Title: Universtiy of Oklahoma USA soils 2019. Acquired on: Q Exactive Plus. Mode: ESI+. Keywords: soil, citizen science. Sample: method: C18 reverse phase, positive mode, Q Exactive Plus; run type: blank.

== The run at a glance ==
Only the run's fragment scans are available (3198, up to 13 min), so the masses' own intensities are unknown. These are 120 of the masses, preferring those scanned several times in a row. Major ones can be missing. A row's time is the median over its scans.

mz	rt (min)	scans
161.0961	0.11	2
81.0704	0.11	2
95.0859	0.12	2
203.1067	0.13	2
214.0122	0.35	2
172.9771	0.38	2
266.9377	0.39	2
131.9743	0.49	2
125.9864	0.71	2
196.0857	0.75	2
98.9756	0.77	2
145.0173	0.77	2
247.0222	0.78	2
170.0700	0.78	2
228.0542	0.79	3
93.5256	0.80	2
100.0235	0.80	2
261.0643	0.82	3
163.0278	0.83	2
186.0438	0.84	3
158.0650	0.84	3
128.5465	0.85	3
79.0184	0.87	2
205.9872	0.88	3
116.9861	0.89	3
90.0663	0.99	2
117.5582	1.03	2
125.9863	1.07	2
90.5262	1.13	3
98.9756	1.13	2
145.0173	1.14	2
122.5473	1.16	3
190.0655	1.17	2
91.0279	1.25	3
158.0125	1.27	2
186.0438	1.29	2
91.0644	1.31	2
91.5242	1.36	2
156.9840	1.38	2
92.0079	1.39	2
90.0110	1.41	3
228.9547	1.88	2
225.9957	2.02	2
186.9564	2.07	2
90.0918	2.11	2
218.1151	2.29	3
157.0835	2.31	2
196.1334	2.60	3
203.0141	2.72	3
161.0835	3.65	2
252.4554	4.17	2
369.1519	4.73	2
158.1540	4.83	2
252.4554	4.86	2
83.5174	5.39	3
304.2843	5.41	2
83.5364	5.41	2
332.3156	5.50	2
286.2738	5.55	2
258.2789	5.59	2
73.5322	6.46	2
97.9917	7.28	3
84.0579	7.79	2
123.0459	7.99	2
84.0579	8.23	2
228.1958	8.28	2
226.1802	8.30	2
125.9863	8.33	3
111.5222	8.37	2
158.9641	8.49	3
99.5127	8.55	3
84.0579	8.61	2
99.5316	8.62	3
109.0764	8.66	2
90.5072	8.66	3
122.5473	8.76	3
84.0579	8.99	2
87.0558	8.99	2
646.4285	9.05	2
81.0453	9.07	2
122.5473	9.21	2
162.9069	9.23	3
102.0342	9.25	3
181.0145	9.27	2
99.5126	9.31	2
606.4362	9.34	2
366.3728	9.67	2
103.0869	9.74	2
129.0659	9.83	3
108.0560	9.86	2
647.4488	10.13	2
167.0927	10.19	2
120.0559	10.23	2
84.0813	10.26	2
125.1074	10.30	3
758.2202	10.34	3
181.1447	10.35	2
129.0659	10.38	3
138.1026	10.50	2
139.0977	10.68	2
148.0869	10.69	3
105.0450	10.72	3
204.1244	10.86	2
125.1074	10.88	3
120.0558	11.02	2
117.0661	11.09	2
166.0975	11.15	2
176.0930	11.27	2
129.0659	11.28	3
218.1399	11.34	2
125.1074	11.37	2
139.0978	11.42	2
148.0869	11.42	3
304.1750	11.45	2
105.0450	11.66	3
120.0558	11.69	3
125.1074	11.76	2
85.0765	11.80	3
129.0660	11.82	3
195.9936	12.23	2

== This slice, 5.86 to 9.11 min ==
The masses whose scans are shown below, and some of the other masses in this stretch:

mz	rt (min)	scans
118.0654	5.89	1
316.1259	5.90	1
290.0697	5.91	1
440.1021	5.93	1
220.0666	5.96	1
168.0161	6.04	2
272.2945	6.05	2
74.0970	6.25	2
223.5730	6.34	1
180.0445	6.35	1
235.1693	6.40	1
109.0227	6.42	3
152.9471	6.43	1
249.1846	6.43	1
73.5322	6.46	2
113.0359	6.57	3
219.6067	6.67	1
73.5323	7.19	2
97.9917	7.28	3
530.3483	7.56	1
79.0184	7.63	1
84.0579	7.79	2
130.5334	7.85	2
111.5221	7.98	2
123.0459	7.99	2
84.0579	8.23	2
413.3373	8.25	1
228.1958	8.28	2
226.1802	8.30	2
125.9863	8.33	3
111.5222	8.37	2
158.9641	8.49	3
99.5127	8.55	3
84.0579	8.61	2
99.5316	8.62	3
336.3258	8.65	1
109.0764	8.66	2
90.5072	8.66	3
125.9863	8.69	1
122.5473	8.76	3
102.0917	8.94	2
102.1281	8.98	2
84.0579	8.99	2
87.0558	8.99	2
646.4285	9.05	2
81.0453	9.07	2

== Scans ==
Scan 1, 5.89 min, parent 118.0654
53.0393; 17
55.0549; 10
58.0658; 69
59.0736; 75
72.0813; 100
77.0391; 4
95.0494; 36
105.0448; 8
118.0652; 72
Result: The ion is C8H8N+.

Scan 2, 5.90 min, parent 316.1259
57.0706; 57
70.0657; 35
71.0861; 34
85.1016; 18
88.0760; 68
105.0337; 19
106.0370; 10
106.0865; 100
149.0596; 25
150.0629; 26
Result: Low-mass fragments fit 106.0865 C4H12NO2+, 88.0760 C4H10NO+, 85.1016 C6H13+, 71.0861 C5H11+, 70.0657 C4H8N+, 57.0706 C4H9+.

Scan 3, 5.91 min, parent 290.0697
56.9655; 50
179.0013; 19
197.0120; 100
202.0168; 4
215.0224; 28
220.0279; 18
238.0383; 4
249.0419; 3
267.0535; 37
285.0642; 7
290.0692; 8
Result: Reads as calcium adduct ion (CaC13H16NO4+). (p = 0.84)

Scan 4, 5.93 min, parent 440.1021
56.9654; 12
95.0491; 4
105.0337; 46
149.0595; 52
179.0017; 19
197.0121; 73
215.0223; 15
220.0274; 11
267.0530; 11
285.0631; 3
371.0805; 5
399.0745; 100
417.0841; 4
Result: Tentative formulas, best first: C19H22NO9S+ 0.31.

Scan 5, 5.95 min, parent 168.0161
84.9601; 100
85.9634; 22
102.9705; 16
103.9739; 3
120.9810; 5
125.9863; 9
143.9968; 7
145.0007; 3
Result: Likely inorganic or metal-containing ion. (p = 0.80)

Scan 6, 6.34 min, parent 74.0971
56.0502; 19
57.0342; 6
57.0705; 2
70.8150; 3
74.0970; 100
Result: Best ion formula, uncertain: C4H12N+.

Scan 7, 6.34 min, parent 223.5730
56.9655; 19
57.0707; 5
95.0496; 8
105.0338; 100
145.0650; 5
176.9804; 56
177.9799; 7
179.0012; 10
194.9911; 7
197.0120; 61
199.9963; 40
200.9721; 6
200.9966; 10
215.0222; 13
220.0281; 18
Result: Unassigned.

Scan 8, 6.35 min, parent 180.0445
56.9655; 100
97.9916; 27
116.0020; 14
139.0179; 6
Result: Reads as calcium adduct ion (CaC6H10N3O+). (p = 0.59)

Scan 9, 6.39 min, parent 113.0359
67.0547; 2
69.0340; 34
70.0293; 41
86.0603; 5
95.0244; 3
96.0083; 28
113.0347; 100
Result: Tentatively Uracil, O=c1cc[nH]c(=O)[nH]1 (C4H4N2O2, [M+H]+). (p = 0.52).
Assigned peaks: 70.0293 C3H4NO+ loss of HNCO; 95.0244 C4H3N2O+ loss of H2O; 96.0083 C4H2NO2+ loss of NH3; 113.0347 C4H5N2O2+ precursor
Ranked candidates for C4H4N2O2 [M+H]+: Uracil, O=c1cc[nH]c(=O)[nH]1, p=52%; none of these, p=48%

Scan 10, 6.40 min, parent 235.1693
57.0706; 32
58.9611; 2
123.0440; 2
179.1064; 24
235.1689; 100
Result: Tentatively 3,5-Ditert-butyl-4-hydroxybenzaldehyde, CC(C)(C)c1cc(C=O)cc(C(C)(C)C)c1O or a related isomer (C15H22O2, [M+H]+). (p = 0.58).
Assigned peaks: 57.0706 C4H9+; 123.0440 C7H7O2+; 179.1064 C11H15O2+ loss of C4H8; 235.1689 C15H23O2+ precursor
Ranked candidates for C15H22O2 [M+H]+: 3,5-Ditert-butyl-4-hydroxybenzaldehyde, CC(C)(C)c1cc(C=O)cc(C(C)(C)C)c1O, p=45%; 3,5-Di-tert-butylsalicylaldehyde, CC(C)(C)c1cc(C=O)c(O)c(C(C)(C)C)c1, p=6%; none of these, p=49%

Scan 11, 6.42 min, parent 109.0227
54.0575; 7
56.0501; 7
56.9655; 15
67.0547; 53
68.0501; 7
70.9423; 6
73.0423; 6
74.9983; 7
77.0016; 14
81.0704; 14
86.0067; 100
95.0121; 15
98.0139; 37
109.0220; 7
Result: No annotation.

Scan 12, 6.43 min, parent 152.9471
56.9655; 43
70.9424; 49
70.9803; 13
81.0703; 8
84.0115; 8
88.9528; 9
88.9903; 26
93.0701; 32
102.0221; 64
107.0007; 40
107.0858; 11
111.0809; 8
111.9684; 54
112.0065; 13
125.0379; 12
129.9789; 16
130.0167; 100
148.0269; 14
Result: Unassigned.

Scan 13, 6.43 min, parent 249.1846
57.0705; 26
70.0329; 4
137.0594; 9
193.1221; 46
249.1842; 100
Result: Likely 3',5'-Bis(tert-butyl)-4'-hydroxyacetophenone, CC(=O)c1cc(C(C)(C)C)c(O)c(C(C)(C)C)c1 (C16H24O2, [M+H]+). (p = 0.76).
Assigned peaks: 57.0705 C4H9+ (piece *C(C)(C)C); 137.0594 C8H9O2+; 193.1221 C12H17O2+ (piece *c1cc(C(C)=O)cc(C(C)(C)C)c1O); 249.1842 C16H25O2+ precursor
Ranked candidates for C16H24O2 [M+H]+: 3',5'-Bis(tert-butyl)-4'-hydroxyacetophenone, CC(=O)c1cc(C(C)(C)C)c(O)c(C(C)(C)C)c1, p=76%; 1-(3,5-ditert-butyl-2-hydroxyphenyl)ethanone, CC(=O)c1cc(C(C)(C)C)cc(C(C)(C)C)c1O, p=3%; 7-tert-butyl-2,2,8-trimethyl-3,4-dihydrochromen-6-ol, Cc1c2c(cc(O)c1C(C)(C)C)CCC(C)(C)O2, p=3%; none of these, p=18%

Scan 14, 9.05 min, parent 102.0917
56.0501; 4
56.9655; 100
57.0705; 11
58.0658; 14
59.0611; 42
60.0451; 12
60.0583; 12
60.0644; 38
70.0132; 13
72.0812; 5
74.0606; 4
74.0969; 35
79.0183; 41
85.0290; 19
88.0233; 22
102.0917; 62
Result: The ion is C5H12NO+.

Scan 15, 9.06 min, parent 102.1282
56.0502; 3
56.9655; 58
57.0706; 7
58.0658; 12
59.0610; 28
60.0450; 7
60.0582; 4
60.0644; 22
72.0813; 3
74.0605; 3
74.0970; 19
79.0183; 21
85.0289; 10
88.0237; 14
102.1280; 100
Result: Best ion formula, uncertain: C6H16N+.

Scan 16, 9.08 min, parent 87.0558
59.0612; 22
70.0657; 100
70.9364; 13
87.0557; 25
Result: Best ion formula, uncertain: C3H7N2O+. This spectrum alone may not be enough to confirm it.

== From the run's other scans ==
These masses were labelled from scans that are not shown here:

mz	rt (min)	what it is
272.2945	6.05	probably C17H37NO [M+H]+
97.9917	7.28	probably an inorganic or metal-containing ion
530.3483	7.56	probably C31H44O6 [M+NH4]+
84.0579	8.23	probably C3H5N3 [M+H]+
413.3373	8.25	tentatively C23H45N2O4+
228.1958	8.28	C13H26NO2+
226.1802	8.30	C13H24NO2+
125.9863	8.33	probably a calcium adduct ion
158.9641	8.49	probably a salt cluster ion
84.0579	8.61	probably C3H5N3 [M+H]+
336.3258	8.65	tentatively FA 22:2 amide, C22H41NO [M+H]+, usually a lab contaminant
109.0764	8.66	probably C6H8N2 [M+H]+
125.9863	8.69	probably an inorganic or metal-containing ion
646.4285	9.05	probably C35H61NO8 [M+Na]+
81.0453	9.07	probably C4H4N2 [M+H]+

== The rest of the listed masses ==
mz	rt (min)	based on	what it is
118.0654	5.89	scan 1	probably C8H8N+
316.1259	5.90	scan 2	not assigned
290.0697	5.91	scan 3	probably a calcium adduct ion
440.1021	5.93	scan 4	not assigned
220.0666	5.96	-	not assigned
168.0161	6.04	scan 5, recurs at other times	probably an inorganic or metal-containing ion (perhaps background, or a peak's tail)
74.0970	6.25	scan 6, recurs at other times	tentatively C4H12N+ (perhaps background, or a peak's tail)
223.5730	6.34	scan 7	not assigned
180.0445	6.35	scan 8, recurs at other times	probably a calcium adduct ion (perhaps background, or a peak's tail)
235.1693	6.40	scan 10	tentatively 3,5-Ditert-butyl-4-hydroxybenzaldehyde or an isomer, C15H22O2 [M+H]+, usually a lab contaminant
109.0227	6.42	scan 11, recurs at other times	not assigned (perhaps background, or a peak's tail)
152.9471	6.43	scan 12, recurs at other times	not assigned (perhaps background, or a peak's tail)
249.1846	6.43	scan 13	likely 3',5'-Bis(tert-butyl)-4'-hydroxyacetophenone, C16H24O2 [M+H]+, usually a lab contaminant
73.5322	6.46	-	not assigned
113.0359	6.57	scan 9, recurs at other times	tentatively Uracil, C4H4N2O2 [M+H]+ (perhaps background, or a peak's tail)
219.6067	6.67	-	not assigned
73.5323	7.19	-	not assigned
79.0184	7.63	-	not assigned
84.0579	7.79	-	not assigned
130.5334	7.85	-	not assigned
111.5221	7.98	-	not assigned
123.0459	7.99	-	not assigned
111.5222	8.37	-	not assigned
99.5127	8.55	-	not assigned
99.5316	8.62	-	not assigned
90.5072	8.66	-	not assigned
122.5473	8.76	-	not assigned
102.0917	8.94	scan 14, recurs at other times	probably C5H12NO+ (perhaps background, or a peak's tail)
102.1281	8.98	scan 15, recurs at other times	tentatively C6H16N+ (perhaps background, or a peak's tail)
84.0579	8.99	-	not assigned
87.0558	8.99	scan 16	tentatively C3H7N2O+